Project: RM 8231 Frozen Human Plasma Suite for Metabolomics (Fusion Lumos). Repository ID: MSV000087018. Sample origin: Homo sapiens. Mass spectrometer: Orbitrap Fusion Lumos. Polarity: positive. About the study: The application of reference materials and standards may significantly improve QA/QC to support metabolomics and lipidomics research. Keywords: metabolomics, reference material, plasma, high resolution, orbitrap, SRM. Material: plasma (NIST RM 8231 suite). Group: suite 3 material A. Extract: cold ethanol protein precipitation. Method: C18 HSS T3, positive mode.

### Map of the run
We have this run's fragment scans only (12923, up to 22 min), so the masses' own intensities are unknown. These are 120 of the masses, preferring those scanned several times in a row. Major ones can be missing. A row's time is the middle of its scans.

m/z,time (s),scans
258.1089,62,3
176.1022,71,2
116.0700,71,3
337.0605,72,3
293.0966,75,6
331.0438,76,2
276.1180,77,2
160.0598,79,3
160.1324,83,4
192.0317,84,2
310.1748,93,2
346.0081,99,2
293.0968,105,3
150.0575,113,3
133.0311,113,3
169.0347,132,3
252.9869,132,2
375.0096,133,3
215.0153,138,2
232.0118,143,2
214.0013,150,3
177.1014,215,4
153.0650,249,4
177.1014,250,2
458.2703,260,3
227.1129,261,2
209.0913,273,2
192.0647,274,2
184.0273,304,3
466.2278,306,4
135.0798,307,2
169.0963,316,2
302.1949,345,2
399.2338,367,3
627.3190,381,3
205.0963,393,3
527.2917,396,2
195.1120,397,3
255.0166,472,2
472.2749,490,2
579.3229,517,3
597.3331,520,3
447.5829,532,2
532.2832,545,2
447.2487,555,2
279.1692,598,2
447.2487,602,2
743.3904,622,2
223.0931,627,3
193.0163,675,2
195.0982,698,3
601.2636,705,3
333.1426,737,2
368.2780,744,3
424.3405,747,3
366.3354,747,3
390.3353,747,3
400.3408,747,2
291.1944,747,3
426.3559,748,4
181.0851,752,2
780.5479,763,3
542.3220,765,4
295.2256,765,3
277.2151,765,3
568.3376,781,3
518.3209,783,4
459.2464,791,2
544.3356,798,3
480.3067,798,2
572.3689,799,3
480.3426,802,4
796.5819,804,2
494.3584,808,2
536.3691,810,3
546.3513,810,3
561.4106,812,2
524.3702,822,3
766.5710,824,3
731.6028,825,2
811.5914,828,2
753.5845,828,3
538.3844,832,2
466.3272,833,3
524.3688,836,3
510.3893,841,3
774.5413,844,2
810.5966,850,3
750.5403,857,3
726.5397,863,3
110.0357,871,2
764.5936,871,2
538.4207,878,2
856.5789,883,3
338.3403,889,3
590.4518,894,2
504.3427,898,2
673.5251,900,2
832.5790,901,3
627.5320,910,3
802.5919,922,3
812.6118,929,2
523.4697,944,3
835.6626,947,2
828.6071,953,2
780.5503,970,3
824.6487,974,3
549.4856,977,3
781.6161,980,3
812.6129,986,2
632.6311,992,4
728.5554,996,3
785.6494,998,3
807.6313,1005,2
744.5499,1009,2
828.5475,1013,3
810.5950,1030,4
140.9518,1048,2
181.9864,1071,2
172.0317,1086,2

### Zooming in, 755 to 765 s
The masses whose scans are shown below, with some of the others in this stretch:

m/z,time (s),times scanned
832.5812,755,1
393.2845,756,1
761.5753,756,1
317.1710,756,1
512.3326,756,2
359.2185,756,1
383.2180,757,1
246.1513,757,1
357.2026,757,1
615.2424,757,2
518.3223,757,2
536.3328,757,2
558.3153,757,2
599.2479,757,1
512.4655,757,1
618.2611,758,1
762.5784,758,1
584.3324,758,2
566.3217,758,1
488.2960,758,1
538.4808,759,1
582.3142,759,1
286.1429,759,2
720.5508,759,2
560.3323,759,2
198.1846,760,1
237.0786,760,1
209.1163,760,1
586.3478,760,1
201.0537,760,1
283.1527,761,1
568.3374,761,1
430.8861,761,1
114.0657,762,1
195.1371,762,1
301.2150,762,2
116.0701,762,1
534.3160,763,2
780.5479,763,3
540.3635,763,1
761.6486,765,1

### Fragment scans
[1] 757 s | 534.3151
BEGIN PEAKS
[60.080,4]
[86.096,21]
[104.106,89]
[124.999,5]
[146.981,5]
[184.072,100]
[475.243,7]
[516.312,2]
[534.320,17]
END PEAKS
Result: Probably PC 18:2, C26H48NO8P, as [M+H]+.
Peaks:
  60.080 C3H10N+
  86.096 C5H12N+
  104.106 C5H14NO+
  124.999 C2H6O4P+
  184.072 C5H15NO4P+
  475.243 C23H40O8P+ loss of C3H9N
  534.320 C26H49NO8P+ precursor

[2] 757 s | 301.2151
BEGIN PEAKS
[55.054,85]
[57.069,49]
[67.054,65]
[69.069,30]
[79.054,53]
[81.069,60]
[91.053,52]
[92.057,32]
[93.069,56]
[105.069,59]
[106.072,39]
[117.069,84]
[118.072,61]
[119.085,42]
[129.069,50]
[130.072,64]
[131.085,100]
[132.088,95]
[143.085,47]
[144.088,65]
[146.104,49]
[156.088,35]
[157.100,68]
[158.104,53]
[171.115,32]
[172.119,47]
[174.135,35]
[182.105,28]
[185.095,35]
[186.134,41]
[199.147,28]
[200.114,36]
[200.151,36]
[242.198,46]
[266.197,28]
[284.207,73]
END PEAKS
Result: Ion formula C20H29O2+; adduct and structure open.
Peaks:
  55.054 C4H7+
  57.069 C4H9+
  67.054 C5H7+
  69.069 C5H9+
  79.054 C6H7+
  81.069 C6H9+
  91.053 C7H7+
  93.069 C7H9+
  105.069 C8H9+
  117.069 C9H9+
  119.085 C9H11+
  129.069 C10H9+
  131.085 C10H11+
  143.085 C11H11+
  157.100 C12H13+
  171.115 C13H15+
  185.095 C13H13O+
  199.147 C15H19+

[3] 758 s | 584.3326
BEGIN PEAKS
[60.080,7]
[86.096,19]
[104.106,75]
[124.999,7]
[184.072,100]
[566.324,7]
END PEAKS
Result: Tentatively the lipid LPC 22:6;O (C30H50NO8P, [M+H]+).
Peaks:
  60.080 C3H10N+
  86.096 C5H12N+
  104.106 C5H14NO+
  124.999 C2H6O4P+
  184.072 C5H15NO4P+

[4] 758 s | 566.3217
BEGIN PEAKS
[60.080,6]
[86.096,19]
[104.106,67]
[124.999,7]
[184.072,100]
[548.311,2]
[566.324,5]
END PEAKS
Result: Elutes with scan 3, and the two masses fit one molecule, C30H50NO8P, as [M+H]+ there and [M+H-H2O]+ here. Tentatively the lipid PC 22:5 (C30H50NO8P, [M+H-H2O]+).
Peaks:
  60.080 C3H10N+
  86.096 C5H12N+
  104.106 C5H14NO+
  124.999 C2H6O4P+
  184.072 C5H15NO4P+
  566.324 C30H49NO7P+ precursor

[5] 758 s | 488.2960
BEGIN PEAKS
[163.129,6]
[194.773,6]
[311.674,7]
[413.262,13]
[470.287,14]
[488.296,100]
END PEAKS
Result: Ion formula C26H43NNaO6+; adduct and structure open. A better scan would help confirm this.

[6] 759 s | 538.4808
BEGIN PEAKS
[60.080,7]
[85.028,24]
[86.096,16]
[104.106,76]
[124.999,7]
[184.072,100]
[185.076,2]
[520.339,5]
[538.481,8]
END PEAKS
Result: Low-mass fragments fit 104.106 C5H14NO+, 86.096 C5H12N+, 85.028 C4H5O2+, 60.080 C3H10N+. Possible markers: 104.106 (choline), 85.028 (the acylcarnitine marker). Formula: undetermined. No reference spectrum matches.

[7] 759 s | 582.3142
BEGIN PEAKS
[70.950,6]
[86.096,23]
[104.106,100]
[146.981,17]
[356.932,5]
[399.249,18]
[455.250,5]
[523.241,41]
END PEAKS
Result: Tentatively the lipid PC 20:3 (C28H50NO8P, [M+Na]+).
Peaks:
  86.096 C5H12N+
  104.106 C5H14NO+
  146.981 C2H5NaO4P+
  455.250 C22H41NaO6P+
  523.241 C25H41NaO8P+ loss of C3H9N

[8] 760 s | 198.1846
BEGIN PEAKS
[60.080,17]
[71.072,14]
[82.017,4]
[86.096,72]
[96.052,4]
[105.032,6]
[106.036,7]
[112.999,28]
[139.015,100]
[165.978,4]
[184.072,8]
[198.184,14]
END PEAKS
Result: Ion formula probably C12H24NO+. A better scan would help confirm this.

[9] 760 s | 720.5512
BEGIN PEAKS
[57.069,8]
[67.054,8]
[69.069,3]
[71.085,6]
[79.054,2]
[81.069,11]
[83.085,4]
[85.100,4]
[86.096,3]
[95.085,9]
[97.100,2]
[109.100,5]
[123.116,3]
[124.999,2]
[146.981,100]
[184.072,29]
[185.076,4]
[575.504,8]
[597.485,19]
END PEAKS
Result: Ion formula probably C39H79NO8P+.

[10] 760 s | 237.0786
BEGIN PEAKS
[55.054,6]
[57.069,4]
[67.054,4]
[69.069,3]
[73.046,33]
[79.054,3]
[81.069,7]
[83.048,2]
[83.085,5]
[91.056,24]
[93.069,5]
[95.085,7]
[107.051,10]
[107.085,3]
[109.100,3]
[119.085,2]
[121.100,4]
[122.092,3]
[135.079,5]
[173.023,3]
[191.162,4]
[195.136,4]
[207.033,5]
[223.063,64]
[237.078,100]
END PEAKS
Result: Reads as siloxane background ion.

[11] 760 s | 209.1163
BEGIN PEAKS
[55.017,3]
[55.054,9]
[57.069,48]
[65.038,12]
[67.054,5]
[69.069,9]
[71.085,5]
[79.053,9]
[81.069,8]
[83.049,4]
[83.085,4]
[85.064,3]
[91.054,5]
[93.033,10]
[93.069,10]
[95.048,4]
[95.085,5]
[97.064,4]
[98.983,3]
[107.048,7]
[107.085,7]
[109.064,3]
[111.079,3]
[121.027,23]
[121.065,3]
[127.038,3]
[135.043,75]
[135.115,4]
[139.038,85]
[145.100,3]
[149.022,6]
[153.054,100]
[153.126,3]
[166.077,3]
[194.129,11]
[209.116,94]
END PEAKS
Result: C12H17O3+; most likely C12H16O3 as [M+H]+. No structure assigned.
Peaks:
  55.054 C4H7+
  57.069 C4H9+
  65.038 C5H5+
  67.054 C5H7+
  69.069 C5H9+
  71.085 C5H11+
  79.053 C6H7+
  81.069 C6H9+
  91.054 C7H7+
  93.033 C6H5O+
  93.069 C7H9+
  95.085 C7H11+
  107.048 C7H7O+
  107.085 C8H11+
  121.027 C7H5O2+ loss of C5H12O
  135.043 C8H7O2+ loss of C4H10O
  135.115 C10H15+ loss of C2H2O3
  139.038 C7H7O3+ loss of C5H10
  153.054 C8H9O3+ loss of C4H8
  209.116 C12H17O3+ precursor

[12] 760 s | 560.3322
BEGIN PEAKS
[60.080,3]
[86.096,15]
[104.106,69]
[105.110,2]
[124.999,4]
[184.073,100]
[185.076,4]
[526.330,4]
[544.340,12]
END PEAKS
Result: Comes out with scan 7, and the two masses fit one molecule, C28H50NO8P, as [M+Na]+ there and [M+H]+ here. The ion is then C28H51NO8P+.
Peaks:
  86.096 C5H12N+
  104.106 C5H14NO+
  124.999 C2H6O4P+
  184.073 C5H15NO4P+

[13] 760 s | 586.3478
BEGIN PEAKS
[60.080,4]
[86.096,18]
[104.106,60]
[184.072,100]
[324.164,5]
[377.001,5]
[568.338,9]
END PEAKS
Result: Lipid PC 22:4 (C30H52NO8P, [M+H]+); chains and positions are not fixed.
Peaks:
  60.080 C3H10N+
  86.096 C5H12N+
  104.106 C5H14NO+
  184.072 C5H15NO4P+

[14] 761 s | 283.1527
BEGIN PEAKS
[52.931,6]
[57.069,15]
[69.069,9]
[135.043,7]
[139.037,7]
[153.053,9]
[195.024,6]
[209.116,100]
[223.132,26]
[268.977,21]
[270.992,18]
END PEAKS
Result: C15H23O5+; most likely C15H22O5 as [M+H]+. No structure assigned.
Candidates for C15H22O5 [M+H]+, with the chance of each:
  17% CCCCCc1cc(C(=O)OC)c(CCC(=O)OC)o1
  83% not listed
Peaks:
  57.069 C4H9+
  69.069 C5H9+
  135.043 C8H7O2+
  139.037 C7H7O3+
  153.053 C8H9O3+
  209.116 C12H17O3+ loss of C3H6O2
  223.132 C13H19O3+ loss of C2H4O2

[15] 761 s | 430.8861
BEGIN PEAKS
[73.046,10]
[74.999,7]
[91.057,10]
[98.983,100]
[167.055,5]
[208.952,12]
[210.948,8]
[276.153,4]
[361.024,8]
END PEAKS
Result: Reads as inorganic or metal-containing ion.

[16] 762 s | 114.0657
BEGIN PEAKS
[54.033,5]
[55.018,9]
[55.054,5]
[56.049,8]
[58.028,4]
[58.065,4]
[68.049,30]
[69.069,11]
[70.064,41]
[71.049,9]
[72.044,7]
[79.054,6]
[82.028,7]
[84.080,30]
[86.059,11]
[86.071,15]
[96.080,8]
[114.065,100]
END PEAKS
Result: C4H8N3O+; most likely C4H7N3O as [M+H]+. No structure assigned.

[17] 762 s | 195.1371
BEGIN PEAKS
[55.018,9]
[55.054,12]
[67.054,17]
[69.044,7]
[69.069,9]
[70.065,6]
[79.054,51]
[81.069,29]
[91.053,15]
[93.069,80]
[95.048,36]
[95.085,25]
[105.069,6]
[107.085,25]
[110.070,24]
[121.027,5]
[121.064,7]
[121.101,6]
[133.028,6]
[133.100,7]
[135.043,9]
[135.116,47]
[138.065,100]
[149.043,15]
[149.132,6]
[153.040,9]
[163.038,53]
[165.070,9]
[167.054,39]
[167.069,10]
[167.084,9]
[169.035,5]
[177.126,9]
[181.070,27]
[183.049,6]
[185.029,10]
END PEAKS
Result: Ion formula C12H19O2+; adduct and structure open.
Peaks:
  55.018 C3H3O+
  55.054 C4H7+
  67.054 C5H7+
  69.069 C5H9+
  79.054 C6H7+
  81.069 C6H9+
  91.053 C7H7+
  93.069 C7H9+
  95.048 C6H7O+
  95.085 C7H11+
  105.069 C8H9+ loss of C4H10O2
  107.085 C8H11+ loss of C4H8O2
  121.064 C8H9O+ loss of C4H10O
  121.101 C9H13+ loss of C3H6O2
  133.100 C10H13+ loss of C2H6O2
  135.116 C10H15+ loss of C2H4O2
  149.132 C11H17+ loss of CH2O2
  177.126 C12H17O+ loss of H2O

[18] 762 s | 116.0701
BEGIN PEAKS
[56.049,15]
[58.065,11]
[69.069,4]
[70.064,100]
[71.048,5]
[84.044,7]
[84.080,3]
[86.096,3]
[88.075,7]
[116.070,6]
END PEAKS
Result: [M+H]+ of C5H9NO2, probably Proline, O=C(O)C1CCCN1.
Candidates for C5H9NO2 [M+H]+, with the chance of each:
  70% Proline, O=C(O)C1CCCN1
  30% not listed
Peaks:
  56.049 C3H6N+ loss of C2H4O2
  58.065 C3H8N+ loss of C2H2O2
  70.064 C4H8N+ pyrrolinium (proline/pyrrolidine immonium)
  71.048 C4H7O+ loss of CH3NO
  84.044 C4H6NO+ loss of CH4O
  88.075 C4H10NO+ loss of CO
  116.070 C5H10NO2+ precursor

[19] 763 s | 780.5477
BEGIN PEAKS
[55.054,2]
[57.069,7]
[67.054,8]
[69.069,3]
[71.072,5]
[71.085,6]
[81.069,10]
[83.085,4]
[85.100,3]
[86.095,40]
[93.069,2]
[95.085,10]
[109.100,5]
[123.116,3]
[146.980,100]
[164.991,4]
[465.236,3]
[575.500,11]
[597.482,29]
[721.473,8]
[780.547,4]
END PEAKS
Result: C42H80NNaO8P+; most likely C42H80NO8P as [M+Na]+. No structure assigned. Likely class: Glycerophospholipids.
Peaks:
  57.069 C4H9+
  67.054 C5H7+
  71.085 C5H11+
  81.069 C6H9+
  86.095 C5H12N+
  95.085 C7H11+
  109.100 C8H13+
  146.980 C2H5NaO4P+
  575.500 C37H67O4+
  721.473 C39H71NaO8P+ loss of C3H9N
  780.547 C42H80NNaO8P+ precursor

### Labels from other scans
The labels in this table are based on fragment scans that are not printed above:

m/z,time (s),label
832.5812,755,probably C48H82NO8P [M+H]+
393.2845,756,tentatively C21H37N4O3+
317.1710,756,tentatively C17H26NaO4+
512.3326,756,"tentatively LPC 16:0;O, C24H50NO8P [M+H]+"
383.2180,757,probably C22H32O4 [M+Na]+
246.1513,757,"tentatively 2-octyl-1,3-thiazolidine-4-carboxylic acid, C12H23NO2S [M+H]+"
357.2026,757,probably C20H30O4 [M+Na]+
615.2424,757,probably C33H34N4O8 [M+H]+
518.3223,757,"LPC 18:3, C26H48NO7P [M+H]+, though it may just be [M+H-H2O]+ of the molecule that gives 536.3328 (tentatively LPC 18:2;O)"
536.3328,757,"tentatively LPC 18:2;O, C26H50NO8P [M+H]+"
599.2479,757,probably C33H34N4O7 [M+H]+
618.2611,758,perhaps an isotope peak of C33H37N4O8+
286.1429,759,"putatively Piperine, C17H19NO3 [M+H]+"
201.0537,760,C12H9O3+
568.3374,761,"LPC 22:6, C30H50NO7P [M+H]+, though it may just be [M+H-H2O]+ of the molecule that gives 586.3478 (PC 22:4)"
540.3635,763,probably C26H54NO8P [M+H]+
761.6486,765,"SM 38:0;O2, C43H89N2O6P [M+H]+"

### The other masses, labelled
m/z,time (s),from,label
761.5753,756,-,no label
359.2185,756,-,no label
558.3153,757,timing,probably [M+Na]+ of the molecule that gives 536.3328 (tentatively LPC 18:2;O)
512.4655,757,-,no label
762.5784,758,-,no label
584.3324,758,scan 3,"tentatively LPC 22:6;O, C30H50NO8P [M+H]+"
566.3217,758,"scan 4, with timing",probably [M+H-H2O]+ of the molecule that gives 584.3324 (tentatively LPC 22:6;O)
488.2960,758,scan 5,probably C26H43NNaO6+
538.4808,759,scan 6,no label
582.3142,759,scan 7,"tentatively PC 20:3, C28H50NO8P [M+Na]+"
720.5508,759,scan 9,tentatively C39H79NO8P+
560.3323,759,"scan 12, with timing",probably [M+H]+ of the molecule that gives 582.3142 (tentatively PC 20:3)
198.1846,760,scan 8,tentatively C12H24NO+
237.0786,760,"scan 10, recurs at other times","probably a siloxane background ion (perhaps background, or a peak's tail)"
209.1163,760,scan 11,probably C12H16O3 [M+H]+
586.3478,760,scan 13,"PC 22:4, C30H52NO8P [M+H]+"
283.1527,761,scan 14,probably C15H22O5 [M+H]+
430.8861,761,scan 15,probably an inorganic or metal-containing ion
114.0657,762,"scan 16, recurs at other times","probably C4H7N3O [M+H]+ (perhaps background, or a peak's tail)"
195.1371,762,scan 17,C12H19O2+
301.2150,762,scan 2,C20H29O2+
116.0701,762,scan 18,"likely Proline, C5H9NO2 [M+H]+"
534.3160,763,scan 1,"likely PC 18:2, C26H48NO8P [M+H]+"
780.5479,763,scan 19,probably C42H80NO8P [M+Na]+

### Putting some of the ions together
- At 757 s, 2 masses probably come from one molecule, tentatively LPC 18:2;O (C26H50NO8P): 536.3328 [M+H]+ and 558.3153 [M+Na]+.
- At 758 s, 2 masses probably come from one molecule, tentatively LPC 22:6;O (C30H50NO8P): 584.3324 [M+H]+ and 566.3217 [M+H-H2O]+.
- At 759 s, 2 masses probably come from one molecule, tentatively PC 20:3 (C28H50NO8P): 582.3142 [M+Na]+ and 560.3323 [M+H]+.